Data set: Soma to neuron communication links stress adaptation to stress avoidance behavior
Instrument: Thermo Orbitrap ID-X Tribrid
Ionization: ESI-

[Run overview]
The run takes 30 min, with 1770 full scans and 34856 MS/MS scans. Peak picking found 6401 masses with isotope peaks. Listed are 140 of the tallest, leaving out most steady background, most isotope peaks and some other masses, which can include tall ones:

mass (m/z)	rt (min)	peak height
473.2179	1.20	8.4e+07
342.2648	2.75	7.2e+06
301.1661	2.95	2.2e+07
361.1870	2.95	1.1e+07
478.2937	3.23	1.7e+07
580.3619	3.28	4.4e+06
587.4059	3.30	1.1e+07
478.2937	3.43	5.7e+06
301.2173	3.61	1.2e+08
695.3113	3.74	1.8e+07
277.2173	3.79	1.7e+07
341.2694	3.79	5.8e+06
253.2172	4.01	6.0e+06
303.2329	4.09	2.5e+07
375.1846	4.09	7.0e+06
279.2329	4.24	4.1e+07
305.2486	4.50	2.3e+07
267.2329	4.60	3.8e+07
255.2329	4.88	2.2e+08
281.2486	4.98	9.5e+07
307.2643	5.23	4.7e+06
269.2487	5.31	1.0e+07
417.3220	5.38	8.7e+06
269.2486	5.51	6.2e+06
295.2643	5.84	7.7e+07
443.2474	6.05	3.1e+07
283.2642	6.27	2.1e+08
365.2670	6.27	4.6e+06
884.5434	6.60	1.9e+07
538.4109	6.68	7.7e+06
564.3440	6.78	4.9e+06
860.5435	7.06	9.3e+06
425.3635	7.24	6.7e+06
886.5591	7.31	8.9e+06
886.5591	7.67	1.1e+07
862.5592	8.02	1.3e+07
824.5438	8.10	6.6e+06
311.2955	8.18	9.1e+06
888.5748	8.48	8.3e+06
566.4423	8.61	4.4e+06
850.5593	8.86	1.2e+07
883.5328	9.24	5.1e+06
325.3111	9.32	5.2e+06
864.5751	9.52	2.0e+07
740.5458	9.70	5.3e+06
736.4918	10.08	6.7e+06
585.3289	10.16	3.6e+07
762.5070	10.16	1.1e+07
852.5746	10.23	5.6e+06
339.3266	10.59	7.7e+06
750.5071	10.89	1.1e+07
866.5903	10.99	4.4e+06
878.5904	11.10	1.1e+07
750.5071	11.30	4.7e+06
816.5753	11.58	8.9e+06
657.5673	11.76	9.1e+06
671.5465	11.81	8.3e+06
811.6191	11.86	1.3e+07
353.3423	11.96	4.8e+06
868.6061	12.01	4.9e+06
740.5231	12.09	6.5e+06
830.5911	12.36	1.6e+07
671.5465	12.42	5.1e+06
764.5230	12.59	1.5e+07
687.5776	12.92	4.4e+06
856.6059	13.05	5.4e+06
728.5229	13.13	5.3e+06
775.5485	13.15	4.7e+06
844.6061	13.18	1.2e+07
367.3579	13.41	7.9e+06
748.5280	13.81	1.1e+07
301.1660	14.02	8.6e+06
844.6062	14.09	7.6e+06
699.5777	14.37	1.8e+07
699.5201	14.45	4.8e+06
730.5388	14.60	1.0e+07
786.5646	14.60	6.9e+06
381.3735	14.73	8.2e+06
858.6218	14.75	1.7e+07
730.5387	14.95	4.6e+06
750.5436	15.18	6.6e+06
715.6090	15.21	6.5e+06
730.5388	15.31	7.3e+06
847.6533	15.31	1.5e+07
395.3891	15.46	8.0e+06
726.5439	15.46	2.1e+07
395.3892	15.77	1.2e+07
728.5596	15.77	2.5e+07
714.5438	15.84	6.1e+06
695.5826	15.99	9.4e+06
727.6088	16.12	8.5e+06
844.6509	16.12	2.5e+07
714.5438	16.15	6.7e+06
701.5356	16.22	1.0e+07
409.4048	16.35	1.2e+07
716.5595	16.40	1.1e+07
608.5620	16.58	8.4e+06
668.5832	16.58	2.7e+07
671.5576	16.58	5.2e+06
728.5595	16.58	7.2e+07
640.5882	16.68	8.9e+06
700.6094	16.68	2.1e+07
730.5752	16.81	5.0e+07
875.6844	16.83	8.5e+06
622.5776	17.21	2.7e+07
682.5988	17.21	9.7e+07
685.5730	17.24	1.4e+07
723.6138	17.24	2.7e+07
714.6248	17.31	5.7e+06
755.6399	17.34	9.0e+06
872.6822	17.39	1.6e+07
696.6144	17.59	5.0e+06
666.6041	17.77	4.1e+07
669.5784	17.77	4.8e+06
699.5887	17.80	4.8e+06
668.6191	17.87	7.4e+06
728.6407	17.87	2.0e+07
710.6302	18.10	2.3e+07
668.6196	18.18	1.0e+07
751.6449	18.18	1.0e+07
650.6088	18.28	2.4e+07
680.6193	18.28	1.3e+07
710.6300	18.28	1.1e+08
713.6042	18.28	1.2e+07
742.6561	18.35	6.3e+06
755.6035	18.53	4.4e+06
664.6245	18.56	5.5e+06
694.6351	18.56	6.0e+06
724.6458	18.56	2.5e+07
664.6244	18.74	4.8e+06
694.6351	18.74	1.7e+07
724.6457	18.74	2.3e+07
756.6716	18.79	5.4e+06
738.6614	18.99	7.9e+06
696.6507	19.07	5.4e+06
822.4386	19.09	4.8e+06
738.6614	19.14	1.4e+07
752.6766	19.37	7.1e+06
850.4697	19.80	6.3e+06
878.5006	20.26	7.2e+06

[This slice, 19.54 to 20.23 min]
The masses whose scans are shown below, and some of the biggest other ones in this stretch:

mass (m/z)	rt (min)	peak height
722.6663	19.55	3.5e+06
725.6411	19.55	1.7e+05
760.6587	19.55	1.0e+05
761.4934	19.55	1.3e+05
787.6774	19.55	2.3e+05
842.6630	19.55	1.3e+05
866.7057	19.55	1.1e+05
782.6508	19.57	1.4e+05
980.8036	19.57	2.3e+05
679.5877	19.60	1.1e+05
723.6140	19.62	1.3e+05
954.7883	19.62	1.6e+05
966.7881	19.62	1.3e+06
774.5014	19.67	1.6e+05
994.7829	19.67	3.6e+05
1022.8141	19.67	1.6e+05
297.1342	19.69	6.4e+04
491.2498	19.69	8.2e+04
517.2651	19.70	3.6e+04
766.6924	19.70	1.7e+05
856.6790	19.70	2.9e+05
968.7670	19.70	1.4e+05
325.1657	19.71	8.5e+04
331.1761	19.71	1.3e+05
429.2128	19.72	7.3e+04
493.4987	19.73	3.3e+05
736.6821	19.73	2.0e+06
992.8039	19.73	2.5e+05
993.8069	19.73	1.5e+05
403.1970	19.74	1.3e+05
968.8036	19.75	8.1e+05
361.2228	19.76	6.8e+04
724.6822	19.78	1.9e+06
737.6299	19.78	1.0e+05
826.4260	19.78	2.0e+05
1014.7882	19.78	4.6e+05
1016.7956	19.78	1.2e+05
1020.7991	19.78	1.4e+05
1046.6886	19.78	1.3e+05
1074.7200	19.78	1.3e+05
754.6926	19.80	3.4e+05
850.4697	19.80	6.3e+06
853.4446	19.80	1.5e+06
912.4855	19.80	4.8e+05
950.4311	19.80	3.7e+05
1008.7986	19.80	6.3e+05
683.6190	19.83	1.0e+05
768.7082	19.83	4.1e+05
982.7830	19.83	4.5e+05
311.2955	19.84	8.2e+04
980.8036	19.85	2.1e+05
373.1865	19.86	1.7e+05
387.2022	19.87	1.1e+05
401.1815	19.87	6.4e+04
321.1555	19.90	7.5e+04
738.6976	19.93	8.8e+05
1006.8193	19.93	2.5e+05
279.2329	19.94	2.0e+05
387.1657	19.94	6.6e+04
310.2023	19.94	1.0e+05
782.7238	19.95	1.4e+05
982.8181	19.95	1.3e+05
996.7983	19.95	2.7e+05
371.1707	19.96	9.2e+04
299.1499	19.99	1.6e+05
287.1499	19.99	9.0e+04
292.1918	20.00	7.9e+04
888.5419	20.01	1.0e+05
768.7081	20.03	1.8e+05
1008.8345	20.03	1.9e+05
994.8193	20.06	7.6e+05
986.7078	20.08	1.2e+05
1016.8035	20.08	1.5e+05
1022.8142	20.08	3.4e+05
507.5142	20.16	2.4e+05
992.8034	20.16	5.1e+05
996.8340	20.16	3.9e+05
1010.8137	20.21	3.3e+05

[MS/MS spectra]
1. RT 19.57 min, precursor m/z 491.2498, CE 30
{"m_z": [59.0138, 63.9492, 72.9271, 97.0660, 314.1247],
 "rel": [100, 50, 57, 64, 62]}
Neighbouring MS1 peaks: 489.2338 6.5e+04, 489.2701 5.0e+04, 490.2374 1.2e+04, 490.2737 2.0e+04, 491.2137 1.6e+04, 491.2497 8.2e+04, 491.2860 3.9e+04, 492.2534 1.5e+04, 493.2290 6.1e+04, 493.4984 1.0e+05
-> Best ion formula, uncertain: C23H39O11-. Another ion of the same compound would help confirm this.

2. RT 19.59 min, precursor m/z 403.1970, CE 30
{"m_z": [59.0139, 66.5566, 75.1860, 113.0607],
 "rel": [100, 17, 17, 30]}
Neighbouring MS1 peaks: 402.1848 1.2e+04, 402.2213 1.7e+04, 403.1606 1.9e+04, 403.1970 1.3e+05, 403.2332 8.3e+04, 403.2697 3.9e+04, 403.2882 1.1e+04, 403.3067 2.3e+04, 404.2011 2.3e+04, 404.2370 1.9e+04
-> Best ion formula, uncertain: C19H31O9-. (p = 0.73) The spectrum may be mixed.
Peak assignments:
- 59.0139 C2H3O2-
- 113.0607 C6H9O2-

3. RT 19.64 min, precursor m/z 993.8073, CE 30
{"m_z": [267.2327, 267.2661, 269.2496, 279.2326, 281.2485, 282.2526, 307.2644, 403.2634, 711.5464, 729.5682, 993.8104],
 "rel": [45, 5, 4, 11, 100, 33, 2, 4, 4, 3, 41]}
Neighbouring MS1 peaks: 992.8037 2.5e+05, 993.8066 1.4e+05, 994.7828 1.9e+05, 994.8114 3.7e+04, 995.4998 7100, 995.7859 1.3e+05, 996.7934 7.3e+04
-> Tentatively CCCCCCCCC=CCCCCCCCCCCC=COCC(COP(=O)(O)OCCNC(=O)CCCCCCCCCCCCC)OC(=O)CCCCC=CCCCCCCCCCCC or a related isomer (C59H112NO8P, [M-H]-). (p = 0.52) Class: Glycerophospholipids. The selected precursor is its M+1 isotope peak.

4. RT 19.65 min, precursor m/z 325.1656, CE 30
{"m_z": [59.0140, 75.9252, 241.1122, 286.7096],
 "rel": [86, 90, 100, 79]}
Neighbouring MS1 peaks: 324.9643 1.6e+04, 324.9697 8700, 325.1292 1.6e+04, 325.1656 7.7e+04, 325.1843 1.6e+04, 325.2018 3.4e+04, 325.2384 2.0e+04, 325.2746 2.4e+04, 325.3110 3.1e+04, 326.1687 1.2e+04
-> Best ion formula, uncertain: C17H25O6-. A better scan would help confirm this. The spectrum may be mixed.

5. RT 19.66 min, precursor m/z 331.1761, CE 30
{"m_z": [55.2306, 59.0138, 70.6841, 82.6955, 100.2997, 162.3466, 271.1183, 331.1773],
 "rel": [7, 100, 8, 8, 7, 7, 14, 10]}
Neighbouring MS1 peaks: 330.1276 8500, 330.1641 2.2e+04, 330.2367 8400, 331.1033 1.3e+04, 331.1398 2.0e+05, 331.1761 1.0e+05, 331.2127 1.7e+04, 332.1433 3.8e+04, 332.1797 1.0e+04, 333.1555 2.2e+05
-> Composition C16H27O7-; not identified further. A better scan would help confirm this. (p = 0.96) The spectrum may be mixed.
Peak assignments:
- 59.0138 C2H3O2-
- 271.1183 C13H19O6- (loss of C3H8O)
- 331.1773 C16H27O7- (precursor)

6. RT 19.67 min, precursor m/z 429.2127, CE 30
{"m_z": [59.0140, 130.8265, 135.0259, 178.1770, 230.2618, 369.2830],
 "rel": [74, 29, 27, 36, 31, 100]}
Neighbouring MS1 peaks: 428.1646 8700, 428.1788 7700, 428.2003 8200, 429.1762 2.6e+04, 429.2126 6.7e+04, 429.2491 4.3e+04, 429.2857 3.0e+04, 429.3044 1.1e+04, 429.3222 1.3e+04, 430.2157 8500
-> Best ion formula, uncertain: C21H33O9-. Another ion of the same compound would help confirm this. Much of the strong signal is not assigned to this ion. The spectrum may be mixed.

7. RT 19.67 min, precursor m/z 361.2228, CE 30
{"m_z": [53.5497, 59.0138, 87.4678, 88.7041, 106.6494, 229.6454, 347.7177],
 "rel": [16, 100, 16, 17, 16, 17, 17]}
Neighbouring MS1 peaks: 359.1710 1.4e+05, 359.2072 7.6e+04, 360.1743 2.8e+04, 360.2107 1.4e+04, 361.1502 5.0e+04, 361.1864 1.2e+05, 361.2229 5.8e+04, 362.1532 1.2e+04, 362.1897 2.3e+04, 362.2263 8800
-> Composition C18H33O7-; not identified further. A better scan would help confirm this. (p = 0.97) The spectrum may be mixed.
Peak assignments:
- 59.0138 C2H3O2-

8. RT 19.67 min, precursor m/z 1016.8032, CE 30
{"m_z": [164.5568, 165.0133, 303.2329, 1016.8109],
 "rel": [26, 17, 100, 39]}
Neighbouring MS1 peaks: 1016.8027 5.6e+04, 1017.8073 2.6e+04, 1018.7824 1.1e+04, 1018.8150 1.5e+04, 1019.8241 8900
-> Tentatively CCCCCC=CCC=CCCCCCCCC(=O)OC(COCCCCCCCCCCCCCCCCCCCC)COP(=O)(O)OCCNC(=O)CCCCCCCCCCCCCCC or a related isomer (C59H114NO8P, [M+Na-2H]-). Another ion of the same compound would help confirm this. (p = 0.51).
Peak assignments:
- 303.2329 C20H31O2-
- 1016.8109 C59H112NNaO8P- (precursor)

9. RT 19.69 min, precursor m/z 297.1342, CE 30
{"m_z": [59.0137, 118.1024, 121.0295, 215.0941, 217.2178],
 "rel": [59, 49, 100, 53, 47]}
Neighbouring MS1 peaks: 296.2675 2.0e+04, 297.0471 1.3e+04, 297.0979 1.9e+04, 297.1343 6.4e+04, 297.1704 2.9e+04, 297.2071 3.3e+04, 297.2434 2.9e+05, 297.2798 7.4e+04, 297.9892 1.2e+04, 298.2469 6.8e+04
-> Best ion formula, uncertain: C15H21O6-. (p = 0.72) The spectrum may be mixed.
Peak assignments:
- 59.0137 C2H3O2-
- 121.0295 C7H5O2-

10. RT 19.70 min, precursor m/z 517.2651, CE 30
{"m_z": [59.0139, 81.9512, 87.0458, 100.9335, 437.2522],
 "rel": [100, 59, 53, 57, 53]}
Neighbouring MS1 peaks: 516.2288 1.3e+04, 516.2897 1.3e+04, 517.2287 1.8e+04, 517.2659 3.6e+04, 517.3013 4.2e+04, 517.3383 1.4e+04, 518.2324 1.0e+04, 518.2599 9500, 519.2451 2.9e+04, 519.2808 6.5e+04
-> Best ion formula, uncertain: C25H41O11-. The spectrum may be mixed.

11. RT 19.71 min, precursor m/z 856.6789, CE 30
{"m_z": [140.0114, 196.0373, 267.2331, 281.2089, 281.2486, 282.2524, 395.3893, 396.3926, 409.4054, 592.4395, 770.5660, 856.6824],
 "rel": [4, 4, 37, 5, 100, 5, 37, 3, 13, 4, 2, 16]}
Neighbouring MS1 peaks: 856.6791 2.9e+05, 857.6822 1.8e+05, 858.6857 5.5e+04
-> [M-H]- of PE 18:1_26:0, C49H96NO8P (rule-based lipid annotation). Chain lengths come from the fragments; sn-positions and double-bond positions are open.
Peak assignments:
- 267.2331 C17H31O2-
- 281.2486 C18H33O2-
- 395.3893 C26H51O2-
- 409.4054 C27H53O2-
- 856.6824 C49H95NO8P- (precursor)

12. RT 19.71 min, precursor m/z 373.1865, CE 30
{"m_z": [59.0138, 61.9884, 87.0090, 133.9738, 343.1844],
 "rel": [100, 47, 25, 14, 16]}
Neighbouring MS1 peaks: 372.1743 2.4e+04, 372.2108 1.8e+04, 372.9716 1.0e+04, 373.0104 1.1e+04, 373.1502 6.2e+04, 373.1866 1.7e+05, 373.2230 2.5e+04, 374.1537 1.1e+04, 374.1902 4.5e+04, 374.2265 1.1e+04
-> Best ion formula, uncertain: C18H29O8-. (p = 0.88).
Peak assignments:
- 59.0138 C2H3O2-
- 87.0090 C3H3O3-

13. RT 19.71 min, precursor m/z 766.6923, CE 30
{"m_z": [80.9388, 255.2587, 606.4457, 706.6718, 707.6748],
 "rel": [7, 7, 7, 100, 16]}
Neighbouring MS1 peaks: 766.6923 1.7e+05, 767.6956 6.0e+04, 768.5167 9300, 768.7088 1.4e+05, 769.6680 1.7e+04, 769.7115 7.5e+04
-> Probably Cer 45:1;O3, C45H89NO4, as [M+CH3COO]-. (p = 0.71).
Peak assignments:
- 706.6718 C45H88NO4- (loss of C2H4O2)

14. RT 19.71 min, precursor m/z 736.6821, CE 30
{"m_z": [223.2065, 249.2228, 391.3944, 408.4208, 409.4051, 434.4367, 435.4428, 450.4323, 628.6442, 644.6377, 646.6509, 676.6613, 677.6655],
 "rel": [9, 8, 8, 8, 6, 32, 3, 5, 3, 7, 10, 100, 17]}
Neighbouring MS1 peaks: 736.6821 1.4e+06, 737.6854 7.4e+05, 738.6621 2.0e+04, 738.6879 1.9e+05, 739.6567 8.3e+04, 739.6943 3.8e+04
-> Ion C46H90NO5-, likely [M+CH3COO]- of C44H87NO3; structure open. (p = 0.99). Class: Sphingolipids.
Peak assignments:
- 223.2065 C15H27O-
- 249.2228 C17H29O-
- 391.3944 C27H51O-
- 408.4208 C27H54NO-
- 409.4051 C27H53O2-
- 434.4367 C29H56NO-
- 450.4323 C29H56NO2-
- 646.6509 C43H84NO2- (loss of C3H6O3)
- 676.6613 C44H86NO3- (loss of C2H4O2)

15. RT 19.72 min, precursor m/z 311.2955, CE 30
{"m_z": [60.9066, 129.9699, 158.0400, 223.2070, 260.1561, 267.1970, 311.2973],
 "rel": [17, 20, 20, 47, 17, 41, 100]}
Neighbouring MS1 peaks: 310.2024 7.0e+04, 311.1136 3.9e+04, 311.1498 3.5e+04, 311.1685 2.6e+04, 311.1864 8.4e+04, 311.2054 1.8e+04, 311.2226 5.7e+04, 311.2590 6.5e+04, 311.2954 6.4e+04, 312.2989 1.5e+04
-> Best ion formula, uncertain: C20H39O2-. The spectrum may be mixed.

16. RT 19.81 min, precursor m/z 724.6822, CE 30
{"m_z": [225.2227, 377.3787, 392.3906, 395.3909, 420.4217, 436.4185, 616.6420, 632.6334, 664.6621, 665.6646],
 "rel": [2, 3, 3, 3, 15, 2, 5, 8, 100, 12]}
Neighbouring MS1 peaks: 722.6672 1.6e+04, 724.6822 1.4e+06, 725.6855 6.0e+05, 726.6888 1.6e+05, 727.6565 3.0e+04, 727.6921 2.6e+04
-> [M+CH3COO]- of Cer 43:0;O2, C43H87NO3. (p = 1.00).
Peak assignments:
- 420.4217 C28H54NO-
- 616.6420 C42H82NO-
- 632.6334 C42H82NO2- (loss of C3H8O3)
- 664.6621 C43H86NO3- (loss of C2H4O2)

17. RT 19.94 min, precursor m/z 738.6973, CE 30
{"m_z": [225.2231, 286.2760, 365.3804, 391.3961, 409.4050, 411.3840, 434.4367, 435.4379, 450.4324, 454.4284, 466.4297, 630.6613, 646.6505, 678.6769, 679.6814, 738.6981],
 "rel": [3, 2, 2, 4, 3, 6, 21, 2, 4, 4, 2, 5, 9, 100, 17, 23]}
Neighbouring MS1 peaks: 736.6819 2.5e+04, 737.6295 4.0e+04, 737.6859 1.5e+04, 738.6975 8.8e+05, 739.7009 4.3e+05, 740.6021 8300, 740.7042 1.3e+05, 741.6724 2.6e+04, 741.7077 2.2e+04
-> Ion C46H92NO5-, likely [M+CH3COO]- of C44H89NO3; structure open. (p = 0.97). Class: Sphingolipids.
Peak assignments:
- 411.3840 C26H51O3-
- 434.4367 C29H56NO-
- 450.4324 C29H56NO2-
- 646.6505 C43H84NO2- (loss of C3H8O3)
- 678.6769 C44H88NO3- (loss of C2H4O2)
- 738.6981 C46H92NO5- (precursor)

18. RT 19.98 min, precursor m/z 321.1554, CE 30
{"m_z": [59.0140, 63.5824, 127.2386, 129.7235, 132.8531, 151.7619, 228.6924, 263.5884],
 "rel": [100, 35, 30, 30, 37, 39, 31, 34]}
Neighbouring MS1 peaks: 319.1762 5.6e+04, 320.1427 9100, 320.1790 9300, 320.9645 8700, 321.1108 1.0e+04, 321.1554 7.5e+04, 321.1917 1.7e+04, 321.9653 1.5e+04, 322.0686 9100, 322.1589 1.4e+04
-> Best ion formula, uncertain: C14H25O8-. Much of the strong signal is not assigned to this ion.

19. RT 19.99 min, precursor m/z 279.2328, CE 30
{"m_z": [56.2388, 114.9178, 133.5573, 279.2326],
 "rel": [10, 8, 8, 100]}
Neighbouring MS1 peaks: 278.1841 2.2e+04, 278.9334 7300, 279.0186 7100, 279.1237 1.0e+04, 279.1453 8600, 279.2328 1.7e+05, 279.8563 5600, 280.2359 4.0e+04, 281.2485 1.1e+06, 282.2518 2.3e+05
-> Composition C18H31O2-; not identified further. May be an in-source fragment.

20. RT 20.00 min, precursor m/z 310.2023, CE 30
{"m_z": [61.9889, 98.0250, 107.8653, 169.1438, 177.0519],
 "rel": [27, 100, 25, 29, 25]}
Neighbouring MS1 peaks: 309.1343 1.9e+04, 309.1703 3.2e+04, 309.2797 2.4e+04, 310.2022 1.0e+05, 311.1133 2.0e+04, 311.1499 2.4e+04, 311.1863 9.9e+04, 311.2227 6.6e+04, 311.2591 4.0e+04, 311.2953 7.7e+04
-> Best ion formula, uncertain: C17H28NO4-. (p = 0.53).
Peak assignments:
- 98.0250 C4H4NO2-

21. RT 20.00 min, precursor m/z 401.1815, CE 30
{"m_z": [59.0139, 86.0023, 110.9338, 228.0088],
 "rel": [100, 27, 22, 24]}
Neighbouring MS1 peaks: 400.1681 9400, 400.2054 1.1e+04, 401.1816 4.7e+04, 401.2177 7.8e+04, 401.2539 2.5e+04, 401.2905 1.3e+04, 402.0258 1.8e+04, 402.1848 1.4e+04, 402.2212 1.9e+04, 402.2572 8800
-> Best ion formula, uncertain: C19H29O9-. (p = 0.60) The spectrum may be mixed.
Peak assignments:
- 59.0139 C2H3O2-

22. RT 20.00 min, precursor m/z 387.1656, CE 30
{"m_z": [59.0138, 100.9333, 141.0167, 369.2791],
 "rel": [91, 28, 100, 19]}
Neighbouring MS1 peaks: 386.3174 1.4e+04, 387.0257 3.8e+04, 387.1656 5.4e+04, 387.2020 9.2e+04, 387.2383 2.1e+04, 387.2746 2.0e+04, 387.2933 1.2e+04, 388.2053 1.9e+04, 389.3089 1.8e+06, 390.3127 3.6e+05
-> Best ion formula, uncertain: C18H27O9-. Much of the strong signal is not assigned to this ion. The spectrum may be mixed.

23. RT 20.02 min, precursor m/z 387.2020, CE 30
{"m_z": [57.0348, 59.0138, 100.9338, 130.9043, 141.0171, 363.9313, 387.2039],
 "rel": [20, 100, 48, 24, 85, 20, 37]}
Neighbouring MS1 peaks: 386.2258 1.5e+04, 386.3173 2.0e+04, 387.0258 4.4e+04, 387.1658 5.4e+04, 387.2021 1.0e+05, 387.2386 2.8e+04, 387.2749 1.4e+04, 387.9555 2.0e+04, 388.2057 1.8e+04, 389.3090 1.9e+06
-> Best ion formula, uncertain: C19H31O8-. A better scan would help confirm this. Much of the strong signal is not assigned to this ion. The spectrum may be mixed.

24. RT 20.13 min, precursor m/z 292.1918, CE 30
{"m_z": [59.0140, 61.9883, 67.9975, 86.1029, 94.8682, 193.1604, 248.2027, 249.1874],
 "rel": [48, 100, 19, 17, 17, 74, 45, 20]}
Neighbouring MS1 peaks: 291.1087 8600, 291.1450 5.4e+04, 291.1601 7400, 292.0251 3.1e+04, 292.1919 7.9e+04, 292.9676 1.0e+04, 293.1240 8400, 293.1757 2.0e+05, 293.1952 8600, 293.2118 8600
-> Best ion formula, uncertain: C17H26NO3-. A better scan would help confirm this. (p = 0.78).
Peak assignments:
- 59.0140 C2H3O2-
- 193.1604 C13H21O- (loss of C4H5NO2)
- 248.2027 C16H26NO- (loss of CO2)

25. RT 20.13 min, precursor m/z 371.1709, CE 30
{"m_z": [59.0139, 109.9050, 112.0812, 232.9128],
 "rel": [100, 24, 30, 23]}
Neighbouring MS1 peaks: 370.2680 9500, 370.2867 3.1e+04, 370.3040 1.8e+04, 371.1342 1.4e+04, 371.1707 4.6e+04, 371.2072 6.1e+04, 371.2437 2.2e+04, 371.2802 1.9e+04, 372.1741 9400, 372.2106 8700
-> Best ion formula, uncertain: C18H27O8-. (p = 0.84) The spectrum may be mixed.
Peak assignments:
- 59.0139 C2H3O2-

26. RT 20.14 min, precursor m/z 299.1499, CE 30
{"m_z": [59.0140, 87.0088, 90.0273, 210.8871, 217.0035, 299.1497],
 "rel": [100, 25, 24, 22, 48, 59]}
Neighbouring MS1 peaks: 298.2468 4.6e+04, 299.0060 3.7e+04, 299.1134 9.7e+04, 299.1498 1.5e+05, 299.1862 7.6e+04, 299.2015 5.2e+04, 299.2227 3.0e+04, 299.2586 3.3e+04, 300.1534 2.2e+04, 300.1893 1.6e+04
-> Best ion formula, uncertain: C15H23O6-. (p = 0.66) The spectrum may be mixed.
Peak assignments:
- 59.0140 C2H3O2-
- 87.0088 C3H3O3-
- 299.1497 C15H23O6- (precursor)

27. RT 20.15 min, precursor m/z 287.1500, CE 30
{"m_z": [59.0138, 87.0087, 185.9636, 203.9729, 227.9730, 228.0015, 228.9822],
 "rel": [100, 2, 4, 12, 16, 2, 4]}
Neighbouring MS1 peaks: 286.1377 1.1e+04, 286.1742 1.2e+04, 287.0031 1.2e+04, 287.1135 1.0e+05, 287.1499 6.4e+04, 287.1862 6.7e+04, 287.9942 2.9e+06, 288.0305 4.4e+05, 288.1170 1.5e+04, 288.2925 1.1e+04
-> Best ion formula, uncertain: C14H23O6-. (p = 0.57) The spectrum may be mixed.
Peak assignments:
- 59.0138 C2H3O2-

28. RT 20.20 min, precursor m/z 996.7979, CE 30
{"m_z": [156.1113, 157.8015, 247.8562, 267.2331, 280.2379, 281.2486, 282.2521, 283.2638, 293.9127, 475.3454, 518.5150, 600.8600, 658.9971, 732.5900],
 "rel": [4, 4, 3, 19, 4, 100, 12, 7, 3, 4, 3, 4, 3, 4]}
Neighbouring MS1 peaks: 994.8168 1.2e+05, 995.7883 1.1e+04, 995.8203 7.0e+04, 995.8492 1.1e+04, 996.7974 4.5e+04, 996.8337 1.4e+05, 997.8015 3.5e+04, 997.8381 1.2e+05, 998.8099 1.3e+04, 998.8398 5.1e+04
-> Ion C58H111NO9P-, likely [M-H]- of C58H112NO9P; structure open. (p = 0.74) Class: Glycerophospholipids. A better scan would help confirm this. The spectrum may be mixed.
Peak assignments:
- 267.2331 C17H31O2-
- 281.2486 C18H33O2-
- 283.2638 C18H35O2-
- 732.5900 C41H83NO7P-
Ranked candidates for C58H112NO9P [M-H]-:
- 0.16 CCCCCCC=CCCCCCCCCCC(=O)OCC(COP(=O)(O)OCCNC(=O)CCCCCCCCCCCCCCCCC)OC(=O)CCCCCCCCCCCCCCCC
- 0.12 CCCCCCCCC=CCCCCCCCC(=O)OC(COC(=O)CCCCCCCCCCCCCCCC)COP(=O)(O)OCCNC(=O)CCCCCCCCCCCCCCCCC
- 0.72 other

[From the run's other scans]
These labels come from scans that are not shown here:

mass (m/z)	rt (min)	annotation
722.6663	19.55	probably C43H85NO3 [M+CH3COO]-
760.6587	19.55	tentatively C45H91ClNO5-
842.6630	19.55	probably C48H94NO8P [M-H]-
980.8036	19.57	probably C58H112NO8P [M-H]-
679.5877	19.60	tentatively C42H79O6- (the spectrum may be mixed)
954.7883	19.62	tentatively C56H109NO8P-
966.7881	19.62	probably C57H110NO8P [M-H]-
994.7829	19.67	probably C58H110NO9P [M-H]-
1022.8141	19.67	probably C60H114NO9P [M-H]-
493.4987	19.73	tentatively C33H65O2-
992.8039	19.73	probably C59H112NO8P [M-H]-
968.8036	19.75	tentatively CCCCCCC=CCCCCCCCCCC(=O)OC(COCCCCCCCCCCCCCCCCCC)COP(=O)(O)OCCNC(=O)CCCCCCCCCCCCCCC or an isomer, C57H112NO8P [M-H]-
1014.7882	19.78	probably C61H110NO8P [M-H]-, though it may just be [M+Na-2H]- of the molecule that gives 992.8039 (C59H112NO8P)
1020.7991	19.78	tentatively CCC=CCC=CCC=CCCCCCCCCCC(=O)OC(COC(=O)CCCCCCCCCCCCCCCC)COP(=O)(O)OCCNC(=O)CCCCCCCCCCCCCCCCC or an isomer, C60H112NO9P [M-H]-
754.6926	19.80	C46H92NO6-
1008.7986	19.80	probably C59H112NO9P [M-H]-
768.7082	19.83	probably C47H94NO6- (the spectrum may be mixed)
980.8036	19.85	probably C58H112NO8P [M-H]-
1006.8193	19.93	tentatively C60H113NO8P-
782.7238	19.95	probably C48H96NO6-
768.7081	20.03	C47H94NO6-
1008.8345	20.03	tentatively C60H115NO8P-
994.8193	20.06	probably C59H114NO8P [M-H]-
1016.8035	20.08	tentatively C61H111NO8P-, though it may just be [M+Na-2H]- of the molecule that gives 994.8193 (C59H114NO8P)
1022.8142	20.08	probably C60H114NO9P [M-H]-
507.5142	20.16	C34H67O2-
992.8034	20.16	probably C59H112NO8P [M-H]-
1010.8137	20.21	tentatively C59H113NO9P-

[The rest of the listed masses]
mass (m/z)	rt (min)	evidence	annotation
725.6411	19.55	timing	probably [M+NO3]- of the molecule that gives 722.6663 (C43H85NO3)
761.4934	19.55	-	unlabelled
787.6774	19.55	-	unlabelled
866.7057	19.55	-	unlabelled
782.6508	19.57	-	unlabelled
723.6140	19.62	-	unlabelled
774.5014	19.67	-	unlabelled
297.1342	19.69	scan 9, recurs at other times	tentatively C15H21O6- (the spectrum may be mixed) (perhaps background, or a peak's tail)
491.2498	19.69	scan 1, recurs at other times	tentatively C23H39O11- (perhaps background, or a peak's tail)
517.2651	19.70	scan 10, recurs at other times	tentatively C25H41O11- (the spectrum may be mixed) (perhaps background, or a peak's tail)
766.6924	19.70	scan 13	likely Cer 45:1;O3, C45H89NO4 [M+CH3COO]-
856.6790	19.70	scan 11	PE 18:1_26:0, C49H96NO8P [M-H]-
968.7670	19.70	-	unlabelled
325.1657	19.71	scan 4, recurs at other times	tentatively C17H25O6- (the spectrum may be mixed) (perhaps background, or a peak's tail)
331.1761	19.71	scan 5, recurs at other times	probably C16H27O7- (the spectrum may be mixed) (perhaps background, or a peak's tail)
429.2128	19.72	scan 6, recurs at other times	tentatively C21H33O9- (the spectrum may be mixed) (perhaps background, or a peak's tail)
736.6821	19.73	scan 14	probably C44H87NO3 [M+CH3COO]-
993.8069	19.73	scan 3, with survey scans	probably an isotope peak of 992.8039
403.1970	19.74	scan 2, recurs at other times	tentatively C19H31O9- (the spectrum may be mixed) (perhaps background, or a peak's tail)
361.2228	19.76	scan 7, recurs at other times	probably C18H33O7- (the spectrum may be mixed) (perhaps background, or a peak's tail)
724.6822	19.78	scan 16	Cer 43:0;O2, C43H87NO3 [M+CH3COO]-
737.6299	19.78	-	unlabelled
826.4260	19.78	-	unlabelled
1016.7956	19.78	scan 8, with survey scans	probably an isotope peak of 1014.7882, and not the ion that its scan alone suggests
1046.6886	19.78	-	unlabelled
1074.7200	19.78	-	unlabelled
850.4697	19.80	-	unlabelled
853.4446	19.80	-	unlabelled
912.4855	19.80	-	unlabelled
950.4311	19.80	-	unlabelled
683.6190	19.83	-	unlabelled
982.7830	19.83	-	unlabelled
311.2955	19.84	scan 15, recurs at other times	tentatively C20H39O2- (the spectrum may be mixed) (perhaps background, or a peak's tail)
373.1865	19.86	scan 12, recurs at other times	tentatively C18H29O8- (perhaps background, or a peak's tail)
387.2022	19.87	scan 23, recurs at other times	tentatively C19H31O8- (the spectrum may be mixed) (perhaps background, or a peak's tail)
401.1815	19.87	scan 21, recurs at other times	tentatively C19H29O9- (the spectrum may be mixed) (perhaps background, or a peak's tail)
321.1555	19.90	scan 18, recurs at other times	tentatively C14H25O8- (the spectrum may be mixed) (perhaps background, or a peak's tail)
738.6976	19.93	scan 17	probably C44H89NO3 [M+CH3COO]-
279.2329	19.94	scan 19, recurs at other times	probably C18H31O2- (perhaps background, or a peak's tail)
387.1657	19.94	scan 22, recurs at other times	tentatively C18H27O9- (the spectrum may be mixed) (perhaps background, or a peak's tail)
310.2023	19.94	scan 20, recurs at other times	tentatively C17H28NO4- (perhaps background, or a peak's tail)
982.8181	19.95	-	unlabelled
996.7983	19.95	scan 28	probably C58H112NO9P [M-H]- (the spectrum may be mixed)
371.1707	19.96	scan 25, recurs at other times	tentatively C18H27O8- (the spectrum may be mixed) (perhaps background, or a peak's tail)
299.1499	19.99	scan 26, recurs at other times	tentatively C15H23O6- (the spectrum may be mixed) (perhaps background, or a peak's tail)
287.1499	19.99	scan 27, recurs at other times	tentatively C14H23O6- (the spectrum may be mixed) (perhaps background, or a peak's tail)
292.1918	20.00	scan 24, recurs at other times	tentatively C17H26NO3- (perhaps background, or a peak's tail)
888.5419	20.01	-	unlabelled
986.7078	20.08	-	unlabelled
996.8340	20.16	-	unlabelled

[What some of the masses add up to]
- At 19.55 min, 2 masses probably come from one molecule, C43H85NO3: 722.6663 [M+CH3COO]- and 725.6411 [M+NO3]-.